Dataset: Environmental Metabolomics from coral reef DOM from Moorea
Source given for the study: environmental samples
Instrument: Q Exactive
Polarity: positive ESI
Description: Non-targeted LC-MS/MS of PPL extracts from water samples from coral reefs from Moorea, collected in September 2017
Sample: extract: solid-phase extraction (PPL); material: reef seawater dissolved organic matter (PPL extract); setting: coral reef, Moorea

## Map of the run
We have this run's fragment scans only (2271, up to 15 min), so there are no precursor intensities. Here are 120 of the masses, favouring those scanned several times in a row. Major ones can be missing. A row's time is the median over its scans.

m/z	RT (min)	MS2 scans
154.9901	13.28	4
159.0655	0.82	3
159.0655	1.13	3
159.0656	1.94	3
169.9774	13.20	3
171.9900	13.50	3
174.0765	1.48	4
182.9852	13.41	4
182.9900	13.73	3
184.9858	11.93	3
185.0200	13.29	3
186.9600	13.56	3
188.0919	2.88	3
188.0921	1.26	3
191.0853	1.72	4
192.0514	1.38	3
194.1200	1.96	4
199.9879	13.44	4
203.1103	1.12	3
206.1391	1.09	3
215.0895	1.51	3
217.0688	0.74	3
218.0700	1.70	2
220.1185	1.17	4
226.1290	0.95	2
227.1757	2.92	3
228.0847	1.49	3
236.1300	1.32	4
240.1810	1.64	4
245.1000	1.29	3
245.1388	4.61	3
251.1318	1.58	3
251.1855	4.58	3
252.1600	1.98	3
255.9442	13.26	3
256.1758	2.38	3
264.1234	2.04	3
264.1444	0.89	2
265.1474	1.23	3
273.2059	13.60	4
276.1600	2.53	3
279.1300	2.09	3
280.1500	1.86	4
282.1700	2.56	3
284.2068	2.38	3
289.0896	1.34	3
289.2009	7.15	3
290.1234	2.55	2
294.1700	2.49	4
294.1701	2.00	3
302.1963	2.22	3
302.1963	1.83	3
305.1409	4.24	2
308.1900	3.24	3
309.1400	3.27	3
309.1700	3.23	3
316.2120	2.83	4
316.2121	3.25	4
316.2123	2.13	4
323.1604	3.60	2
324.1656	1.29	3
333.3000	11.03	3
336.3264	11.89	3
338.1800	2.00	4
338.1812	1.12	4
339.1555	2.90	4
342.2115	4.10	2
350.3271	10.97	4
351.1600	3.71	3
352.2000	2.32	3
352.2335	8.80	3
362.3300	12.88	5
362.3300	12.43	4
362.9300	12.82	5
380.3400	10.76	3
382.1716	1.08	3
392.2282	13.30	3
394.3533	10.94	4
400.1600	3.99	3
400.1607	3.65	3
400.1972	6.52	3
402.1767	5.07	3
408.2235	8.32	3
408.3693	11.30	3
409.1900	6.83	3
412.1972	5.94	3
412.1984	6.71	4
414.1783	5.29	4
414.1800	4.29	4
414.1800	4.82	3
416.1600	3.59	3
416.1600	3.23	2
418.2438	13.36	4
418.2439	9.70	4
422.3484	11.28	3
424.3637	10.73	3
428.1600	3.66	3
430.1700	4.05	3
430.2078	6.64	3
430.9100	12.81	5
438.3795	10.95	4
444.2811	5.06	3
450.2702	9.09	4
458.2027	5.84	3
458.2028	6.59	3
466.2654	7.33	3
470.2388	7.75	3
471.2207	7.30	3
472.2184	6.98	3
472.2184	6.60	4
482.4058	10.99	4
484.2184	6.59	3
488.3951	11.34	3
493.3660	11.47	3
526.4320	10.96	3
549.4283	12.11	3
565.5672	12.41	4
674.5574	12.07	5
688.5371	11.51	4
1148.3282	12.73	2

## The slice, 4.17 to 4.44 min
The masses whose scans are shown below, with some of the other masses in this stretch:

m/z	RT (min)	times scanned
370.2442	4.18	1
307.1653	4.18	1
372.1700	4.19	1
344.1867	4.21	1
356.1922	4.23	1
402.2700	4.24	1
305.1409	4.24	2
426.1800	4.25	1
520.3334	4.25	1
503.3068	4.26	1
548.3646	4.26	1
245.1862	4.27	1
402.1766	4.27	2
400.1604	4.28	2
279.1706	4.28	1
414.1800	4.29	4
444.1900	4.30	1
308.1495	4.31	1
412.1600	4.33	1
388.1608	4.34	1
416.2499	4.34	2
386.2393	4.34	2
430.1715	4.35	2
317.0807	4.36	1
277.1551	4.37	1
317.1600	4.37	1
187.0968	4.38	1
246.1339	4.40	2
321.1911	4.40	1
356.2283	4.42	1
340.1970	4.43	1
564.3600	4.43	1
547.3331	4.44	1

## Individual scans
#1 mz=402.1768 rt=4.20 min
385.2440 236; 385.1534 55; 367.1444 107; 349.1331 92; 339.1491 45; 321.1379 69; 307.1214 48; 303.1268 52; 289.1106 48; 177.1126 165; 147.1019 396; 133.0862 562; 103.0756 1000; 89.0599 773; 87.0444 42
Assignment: Ion C18H28NO9+, likely [M+NH4]+ of C18H24O9; structure open.
Fragment ions:
  177.1126 C8H17O4+
  147.1019 C7H15O3+
  133.0862 C6H13O3+
  103.0756 C5H11O2+
  89.0599 C4H9O2+
  87.0444 C4H7O2+

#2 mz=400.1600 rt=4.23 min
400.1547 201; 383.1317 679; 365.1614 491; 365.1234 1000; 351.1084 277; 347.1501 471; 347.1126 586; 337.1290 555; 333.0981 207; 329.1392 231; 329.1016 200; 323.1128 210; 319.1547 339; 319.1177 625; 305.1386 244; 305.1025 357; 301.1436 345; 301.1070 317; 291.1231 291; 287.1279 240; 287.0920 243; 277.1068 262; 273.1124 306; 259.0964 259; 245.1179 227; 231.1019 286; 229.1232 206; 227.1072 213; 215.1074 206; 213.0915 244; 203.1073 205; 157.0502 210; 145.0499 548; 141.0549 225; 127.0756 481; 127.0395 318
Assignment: Composition C18H26NO9+; not identified further.
Fragment ions:
  365.1234 C18H21O8+ loss of H2O + NH3
  351.1084 C17H19O8+
  347.1126 C18H19O7+ loss of 2 H2O + NH3
  337.1290 C17H21O7+ loss of CH5NO2
  333.0981 C17H17O7+
  329.1016 C18H17O6+
  323.1128 C16H19O7+ loss of C2H7NO2
  319.1177 C17H19O6+
  305.1386 C17H21O5+ loss of CH5NO4
  305.1025 C16H17O6+
  301.1070 C17H17O5+
  291.1231 C16H19O5+
  287.1279 C17H19O4+
  287.0920 C16H15O5+
  277.1068 C15H17O5+
  273.1124 C16H17O4+
  259.0964 C15H15O4+
  245.1179 C15H17O3+
  231.1019 C14H15O3+
  229.1232 C15H17O2+
  227.1072 C15H15O2+
  215.1074 C14H15O2+
  213.0915 C14H13O2+
  203.1073 C13H15O2+
  157.0502 C7H9O4+
  145.0499 C6H9O4+
  141.0549 C7H9O3+
  127.0756 C7H11O2+
  127.0395 C6H7O3+

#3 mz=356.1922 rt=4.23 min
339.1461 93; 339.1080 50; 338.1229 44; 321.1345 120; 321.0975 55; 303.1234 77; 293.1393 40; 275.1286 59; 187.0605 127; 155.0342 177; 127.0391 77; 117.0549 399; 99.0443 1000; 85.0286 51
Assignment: Best ion formula, uncertain: C14H30NO9+.
Fragment ions:
  187.0605 C8H11O5+
  155.0342 C7H7O4+
  127.0391 C6H7O3+
  117.0549 C5H9O3+
  99.0443 C5H7O2+
  85.0286 C4H5O2+

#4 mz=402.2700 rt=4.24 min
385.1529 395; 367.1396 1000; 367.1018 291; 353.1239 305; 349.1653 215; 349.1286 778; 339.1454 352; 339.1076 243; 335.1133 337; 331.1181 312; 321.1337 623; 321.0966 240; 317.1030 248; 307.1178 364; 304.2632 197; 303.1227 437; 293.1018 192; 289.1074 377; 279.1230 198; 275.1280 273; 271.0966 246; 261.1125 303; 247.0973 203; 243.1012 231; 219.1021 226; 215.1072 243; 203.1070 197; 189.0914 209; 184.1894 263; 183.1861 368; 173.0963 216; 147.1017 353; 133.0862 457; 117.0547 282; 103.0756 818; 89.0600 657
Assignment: Composition C17H40NO9+; not identified further. Some main peaks are unassigned, so the spectrum may be mixed.

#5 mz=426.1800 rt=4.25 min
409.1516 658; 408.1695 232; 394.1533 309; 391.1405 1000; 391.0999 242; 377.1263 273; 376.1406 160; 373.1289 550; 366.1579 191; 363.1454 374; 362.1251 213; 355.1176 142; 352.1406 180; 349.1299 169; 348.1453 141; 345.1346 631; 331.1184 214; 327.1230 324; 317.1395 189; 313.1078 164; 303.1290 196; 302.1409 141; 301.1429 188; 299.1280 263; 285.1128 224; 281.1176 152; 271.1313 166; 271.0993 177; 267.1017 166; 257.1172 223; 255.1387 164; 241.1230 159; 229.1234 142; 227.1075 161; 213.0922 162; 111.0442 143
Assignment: Precursor loses H2O to 408.1695, CH4O to 394.1533, C2H4O2 to 366.1579. By mass alone: 111.0442 C6H7O2+. No confident formula. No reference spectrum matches.

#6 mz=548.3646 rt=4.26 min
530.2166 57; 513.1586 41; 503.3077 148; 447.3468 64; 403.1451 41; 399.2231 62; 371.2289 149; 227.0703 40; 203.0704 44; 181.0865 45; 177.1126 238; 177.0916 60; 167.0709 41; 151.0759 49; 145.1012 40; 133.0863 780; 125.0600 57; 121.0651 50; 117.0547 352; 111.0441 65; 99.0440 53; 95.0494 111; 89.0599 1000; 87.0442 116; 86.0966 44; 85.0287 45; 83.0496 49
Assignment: Ion C24H54NO12+, likely [M+NH4]+ of C24H50O12; structure open. Likely class: Organooxygen compounds. A better scan would help confirm this.
Fragment ions:
  503.3077 C22H47O12+ loss of C2H7N
  371.2289 C16H35O9+
  227.0703 C14H11O3+
  203.0704 C12H11O3+
  181.0865 C10H13O3+
  177.1126 C8H17O4+
  177.0916 C11H13O2+
  167.0709 C9H11O3+
  151.0759 C9H11O2+
  145.1012 C11H13+
  133.0863 C6H13O3+
  125.0600 C7H9O2+
  121.0651 C8H9O+
  117.0547 C5H9O3+
  111.0441 C6H7O2+
  99.0440 C5H7O2+
  95.0494 C6H7O+
  89.0599 C4H9O2+
  87.0442 C4H7O2+
  85.0287 C4H5O2+
  83.0496 C5H7O+

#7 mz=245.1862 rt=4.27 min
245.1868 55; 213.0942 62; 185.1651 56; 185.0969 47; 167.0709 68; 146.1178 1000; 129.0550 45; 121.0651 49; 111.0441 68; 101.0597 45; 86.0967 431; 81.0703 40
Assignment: Ion C12H25N2O3+, likely [M+H]+ of C12H24N2O3; structure open. Likely class: Carboxylic acids and derivatives.
Chance of each structure for C12H24N2O3 [M+H]+:
  COC(=O)C(CC(C)C)NC(=O)C(N)C(C)C: 12%
  something else: 88%
Fragment ions:
  245.1868 C12H25N2O3+ (precursor)
  185.1651 C10H21N2O+ loss of C2H4O2
  146.1178 C7H16NO2+ loss of C5H9NO
  129.0550 C6H9O3+
  121.0651 C8H9O+
  111.0441 C6H7O2+
  101.0597 C5H9O2+
  86.0967 C5H12N+
  81.0703 C6H9+

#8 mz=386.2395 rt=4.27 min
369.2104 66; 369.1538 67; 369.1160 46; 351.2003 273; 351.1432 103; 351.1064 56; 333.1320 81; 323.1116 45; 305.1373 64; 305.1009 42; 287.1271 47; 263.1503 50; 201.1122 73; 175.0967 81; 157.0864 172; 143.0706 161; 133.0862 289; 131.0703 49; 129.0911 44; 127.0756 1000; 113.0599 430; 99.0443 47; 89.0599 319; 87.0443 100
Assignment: Ion C16H36NO9+, likely [M+NH4]+ of C16H32O9; structure open. Likely class: Organooxygen compounds.
Fragment ions:
  201.1122 C10H17O4+
  175.0967 C8H15O4+
  157.0864 C8H13O3+
  143.0706 C7H11O3+
  133.0862 C6H13O3+
  131.0703 C6H11O3+
  129.0911 C7H13O2+
  127.0756 C7H11O2+
  113.0599 C6H9O2+
  99.0443 C5H7O2+
  89.0599 C4H9O2+
  87.0443 C4H7O2+

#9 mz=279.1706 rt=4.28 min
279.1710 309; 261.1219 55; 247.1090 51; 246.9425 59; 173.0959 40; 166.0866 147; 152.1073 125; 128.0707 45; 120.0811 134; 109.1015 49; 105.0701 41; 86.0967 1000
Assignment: Tentatively H-Leu-Phe-OH, CC(C)CC(N)C(=O)NC(Cc1ccccc1)C(=O)O or a related isomer (C15H22N2O3, [M+H]+). Likely class: Carboxylic acids and derivatives.
Chance of each structure for C15H22N2O3 [M+H]+:
  H-Leu-Phe-OH, CC(C)CC(N)C(=O)NC(Cc1ccccc1)C(=O)O: 22%
  H-Ile-Phe, CCC(C)C(N)C(=O)NC(Cc1ccccc1)C(=O)O: 7%
  something else: 71%
Fragment ions:
  279.1710 C15H23N2O3+ (precursor)
  173.0959 C12H13O+
  166.0866 C9H12NO2+
  152.1073 C9H14NO+
  128.0707 C6H10NO2+
  120.0811 C8H10N+
  109.1015 C8H13+
  105.0701 C8H9+
  86.0967 C5H12N+

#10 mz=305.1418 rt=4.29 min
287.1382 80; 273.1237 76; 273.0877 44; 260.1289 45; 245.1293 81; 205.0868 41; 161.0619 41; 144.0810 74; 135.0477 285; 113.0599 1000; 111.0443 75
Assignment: By mass alone: 144.0810 C10H10N+, 113.0599 C6H9O2+, 111.0443 C6H7O2+. Tentative formulas, best first: C14H25O5S+, score 0.24. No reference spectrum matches.

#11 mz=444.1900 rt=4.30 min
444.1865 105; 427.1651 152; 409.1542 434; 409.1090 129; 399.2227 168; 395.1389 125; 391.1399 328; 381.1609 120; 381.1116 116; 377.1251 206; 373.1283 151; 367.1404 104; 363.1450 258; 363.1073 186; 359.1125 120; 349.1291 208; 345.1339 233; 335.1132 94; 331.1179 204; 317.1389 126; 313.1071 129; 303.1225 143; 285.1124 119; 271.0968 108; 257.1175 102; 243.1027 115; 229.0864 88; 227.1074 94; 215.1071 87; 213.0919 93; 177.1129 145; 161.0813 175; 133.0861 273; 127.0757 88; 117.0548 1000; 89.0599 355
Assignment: By mass alone: 161.0813 C7H13O4+, 133.0861 C6H13O3+, 127.0757 C7H11O2+, 117.0548 C5H9O3+, 89.0599 C4H9O2+. Tentative formulas, best first: C20H31ClN3O6+, score 0.19. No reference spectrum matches.

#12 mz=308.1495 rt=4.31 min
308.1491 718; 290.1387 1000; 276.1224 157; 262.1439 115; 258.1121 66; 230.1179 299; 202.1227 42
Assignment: Ion C16H22NO5+, likely [M+H]+ of C16H21NO5; structure open.
Fragment ions:
  308.1491 C16H22NO5+ (precursor)
  290.1387 C16H20NO4+ loss of H2O
  276.1224 C15H18NO4+ loss of CH4O
  262.1439 C15H20NO3+ loss of CH2O2
  258.1121 C15H16NO3+
  230.1179 C14H16NO2+ loss of C2H6O3
  202.1227 C13H16NO+

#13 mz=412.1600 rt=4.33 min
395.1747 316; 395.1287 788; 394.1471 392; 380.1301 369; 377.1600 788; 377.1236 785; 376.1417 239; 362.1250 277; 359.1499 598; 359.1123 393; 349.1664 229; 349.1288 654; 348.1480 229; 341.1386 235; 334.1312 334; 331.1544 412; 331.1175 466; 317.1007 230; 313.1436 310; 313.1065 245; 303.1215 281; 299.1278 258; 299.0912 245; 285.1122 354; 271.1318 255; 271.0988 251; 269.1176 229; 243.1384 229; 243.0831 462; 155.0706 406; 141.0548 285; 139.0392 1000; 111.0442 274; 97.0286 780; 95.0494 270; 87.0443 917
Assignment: Ion C19H26NO9+, likely [M+NH4]+ of C19H22O9; structure open. A better scan would help confirm this.
Fragment ions:
  377.1236 C19H21O8+ loss of H2O + NH3
  359.1123 C19H19O7+ loss of 2 H2O + NH3
  349.1288 C18H21O7+ loss of CH5NO2
  331.1175 C18H19O6+
  313.1065 C18H17O5+
  299.1278 C18H19O4+
  299.0912 C17H15O5+
  285.1122 C17H17O4+
  269.1176 C17H17O3+
  243.1384 C16H19O2+
  155.0706 C8H11O3+
  141.0548 C7H9O3+
  139.0392 C7H7O3+
  111.0442 C6H7O2+
  97.0286 C5H5O2+
  95.0494 C6H7O+
  87.0443 C4H7O2+

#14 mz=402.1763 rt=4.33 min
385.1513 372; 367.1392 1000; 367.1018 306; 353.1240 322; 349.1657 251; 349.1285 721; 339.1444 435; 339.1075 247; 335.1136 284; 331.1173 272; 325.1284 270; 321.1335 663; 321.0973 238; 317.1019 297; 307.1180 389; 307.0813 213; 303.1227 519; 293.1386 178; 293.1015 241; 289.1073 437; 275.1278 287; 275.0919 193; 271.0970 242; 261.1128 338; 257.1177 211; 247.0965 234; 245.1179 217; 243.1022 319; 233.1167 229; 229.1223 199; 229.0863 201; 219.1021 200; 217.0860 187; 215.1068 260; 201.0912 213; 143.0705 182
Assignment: Ion C18H28NO9+, likely [M+NH4]+ of C18H24O9; structure open.
Fragment ions:
  367.1392 C18H23O8+ loss of H2O + NH3
  353.1240 C17H21O8+
  349.1285 C18H21O7+ loss of 2 H2O + NH3
  339.1444 C17H23O7+ loss of CH5NO2
  339.1075 C16H19O8+
  335.1136 C17H19O7+
  331.1173 C18H19O6+
  325.1284 C16H21O7+ loss of C2H7NO2
  321.1335 C17H21O6+
  321.0973 C16H17O7+
  317.1019 C17H17O6+
  307.1180 C16H19O6+
  307.0813 C15H15O7+
  303.1227 C17H19O5+
  293.1386 C16H21O5+
  293.1015 C15H17O6+
  289.1073 C16H17O5+
  275.1278 C16H19O4+
  275.0919 C15H15O5+
  271.0970 C16H15O4+
  261.1128 C15H17O4+
  257.1177 C16H17O3+
  245.1179 C15H17O3+
  243.1022 C15H15O3+
  233.1167 C14H17O3+
  229.1223 C15H17O2+
  219.1021 C13H15O3+
  217.0860 C13H13O3+
  215.1068 C14H15O2+
  201.0912 C13H13O2+
  143.0705 C7H11O3+

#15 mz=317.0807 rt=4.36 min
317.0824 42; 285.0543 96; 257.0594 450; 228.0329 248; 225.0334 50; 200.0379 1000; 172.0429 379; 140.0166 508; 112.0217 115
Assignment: Ion C12H17N2O6S+, likely [M+H]+ of C12H16N2O6S; structure open. Likely class: Carboxylic acids and derivatives.
Chance of each structure for C12H16N2O6S [M+H]+:
  COC(=O)CNC(=O)C1CSC2(C(=O)OC)CCC(=O)N12 (in silico): 11%
  something else: 89%
Fragment ions:
  317.0824 C12H17N2O6S+ (precursor)
  285.0543 C11H13N2O5S+ loss of CH4O
  257.0594 C10H13N2O4S+ loss of C2H4O2
  228.0329 C9H10NO4S+ loss of C3H7NO2
  225.0334 C9H9N2O3S+ loss of C3H8O3
  200.0379 C8H10NO3S+
  172.0429 C7H10NO2S+
  140.0166 C6H6NOS+
  112.0217 C5H6NS+

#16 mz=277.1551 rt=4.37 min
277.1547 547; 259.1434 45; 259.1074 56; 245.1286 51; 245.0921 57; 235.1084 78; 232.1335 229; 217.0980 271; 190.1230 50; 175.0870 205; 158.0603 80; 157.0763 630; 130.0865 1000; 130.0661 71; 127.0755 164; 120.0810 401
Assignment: Best ion formula, uncertain: C15H21N2O3+.
Fragment ions:
  277.1547 C15H21N2O3+ (precursor)
  259.1434 C15H19N2O2+ loss of H2O
  245.1286 C14H17N2O2+ loss of CH4O
  235.1084 C12H15N2O3+ loss of C3H6
  232.1335 C14H18NO2+ loss of CH3NO
  217.0980 C12H13N2O2+ loss of C3H8O
  190.1230 C12H16NO+ loss of C3H5NO2
  175.0870 C10H11N2O+
  158.0603 C10H8NO+
  157.0763 C10H9N2+
  130.0865 C6H12NO2+
  130.0661 C9H8N+
  127.0755 C7H11O2+
  120.0810 C8H10N+

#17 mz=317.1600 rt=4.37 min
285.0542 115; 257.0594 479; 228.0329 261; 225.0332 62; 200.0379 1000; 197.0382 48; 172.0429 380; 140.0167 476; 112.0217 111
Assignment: Best ion formula, uncertain: C15H25O7+. This spectrum alone may not be enough to confirm it. Some main peaks are unassigned, so the spectrum may be mixed.

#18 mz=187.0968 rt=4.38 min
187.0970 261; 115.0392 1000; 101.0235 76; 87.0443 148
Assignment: Composition C9H15O4+; not identified further.
Fragment ions:
  187.0970 C9H15O4+ (precursor)
  115.0392 C5H7O3+ loss of C4H8O
  101.0235 C4H5O3+ loss of C5H10O
  87.0443 C4H7O2+

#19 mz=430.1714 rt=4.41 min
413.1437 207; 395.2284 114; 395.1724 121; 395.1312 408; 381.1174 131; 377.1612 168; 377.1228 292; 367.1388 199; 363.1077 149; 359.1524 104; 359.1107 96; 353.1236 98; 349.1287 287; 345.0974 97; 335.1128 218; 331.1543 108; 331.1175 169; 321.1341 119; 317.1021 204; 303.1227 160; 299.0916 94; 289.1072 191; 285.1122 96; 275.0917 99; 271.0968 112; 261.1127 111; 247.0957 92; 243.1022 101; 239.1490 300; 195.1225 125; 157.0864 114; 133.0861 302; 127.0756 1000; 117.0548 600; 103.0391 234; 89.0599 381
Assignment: Ion C19H28NO10+, likely [M+NH4]+ of C19H24O10; structure open.
Fragment ions:
  413.1437 C19H25O10+ loss of NH3
  381.1174 C18H21O9+
  377.1228 C19H21O8+ loss of 2 H2O + NH3
  367.1388 C18H23O8+ loss of CH5NO2
  363.1077 C18H19O8+
  353.1236 C17H21O8+ loss of C2H7NO2
  349.1287 C18H21O7+
  345.0974 C18H17O7+
  335.1128 C17H19O7+
  331.1175 C18H19O6+
  321.1341 C17H21O6+
  317.1021 C17H17O6+
  303.1227 C17H19O5+
  299.0916 C17H15O5+
  289.1072 C16H17O5+
  285.1122 C17H17O4+
  271.0968 C16H15O4+
  261.1127 C15H17O4+
  247.0957 C14H15O4+
  239.1490 C10H23O6+
  195.1225 C8H19O5+
  157.0864 C8H13O3+
  133.0861 C6H13O3+
  127.0756 C7H11O2+
  117.0548 C5H9O3+
  103.0391 C4H7O3+
  89.0599 C4H9O2+

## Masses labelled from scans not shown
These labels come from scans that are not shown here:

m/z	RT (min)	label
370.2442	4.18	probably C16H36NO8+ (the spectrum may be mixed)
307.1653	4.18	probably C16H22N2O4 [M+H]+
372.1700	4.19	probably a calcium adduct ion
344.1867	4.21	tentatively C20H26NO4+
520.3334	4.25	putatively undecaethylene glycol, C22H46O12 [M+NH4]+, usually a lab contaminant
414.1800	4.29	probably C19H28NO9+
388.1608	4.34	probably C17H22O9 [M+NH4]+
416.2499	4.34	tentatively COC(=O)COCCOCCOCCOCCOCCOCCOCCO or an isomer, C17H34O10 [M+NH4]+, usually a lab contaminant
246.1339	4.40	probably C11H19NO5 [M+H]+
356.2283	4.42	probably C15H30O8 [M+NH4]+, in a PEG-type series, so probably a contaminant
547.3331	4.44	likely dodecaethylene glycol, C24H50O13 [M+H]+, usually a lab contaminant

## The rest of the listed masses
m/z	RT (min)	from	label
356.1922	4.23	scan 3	tentatively C14H30NO9+
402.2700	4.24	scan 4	probably C17H40NO9+ (the spectrum may be mixed)
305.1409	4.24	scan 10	no label
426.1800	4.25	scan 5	no label
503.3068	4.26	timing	probably [M+H]+ of the molecule that gives 520.3334 (putatively undecaethylene glycol), usually a lab contaminant
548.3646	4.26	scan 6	probably C24H50O12 [M+NH4]+, in a PEG-type series, so probably a contaminant
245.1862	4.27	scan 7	probably C12H24N2O3 [M+H]+
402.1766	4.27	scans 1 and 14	probably C18H24O9 [M+NH4]+
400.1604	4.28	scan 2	C18H26NO9+
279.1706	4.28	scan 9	tentatively H-Leu-Phe-OH or an isomer, C15H22N2O3 [M+H]+
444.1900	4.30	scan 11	no label
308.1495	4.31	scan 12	probably C16H21NO5 [M+H]+
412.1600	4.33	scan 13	probably C19H22O9 [M+NH4]+
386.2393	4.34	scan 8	probably C16H32O9 [M+NH4]+, in a PEG-type series, so probably a contaminant
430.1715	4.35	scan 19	probably C19H24O10 [M+NH4]+
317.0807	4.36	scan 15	probably C12H16N2O6S [M+H]+
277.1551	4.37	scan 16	tentatively C15H21N2O3+
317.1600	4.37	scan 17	tentatively C15H25O7+ (the spectrum may be mixed)
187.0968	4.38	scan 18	C9H15O4+
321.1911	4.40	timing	probably [M+H-H2O]+ of the molecule that gives 356.2283 (C15H30O8), in a PEG-type series, so probably a contaminant
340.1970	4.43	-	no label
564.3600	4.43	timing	probably [M+NH4]+ of the molecule that gives 547.3331 (likely dodecaethylene glycol), usually a lab contaminant

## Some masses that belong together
- At 4.25 min, 2 masses probably come from one molecule, putatively undecaethylene glycol (C22H46O12), usually a lab contaminant: 520.3334 [M+NH4]+ and 503.3068 [M+H]+.
- At 4.42 min, 2 masses probably come from one molecule, C15H30O8, in a PEG-type series, so probably a contaminant: 356.2283 [M+NH4]+ and 321.1911 [M+H-H2O]+.
- At 4.44 min, 2 masses probably come from one molecule, likely dodecaethylene glycol (C24H50O13), usually a lab contaminant: 547.3331 [M+H]+ and 564.3600 [M+NH4]+.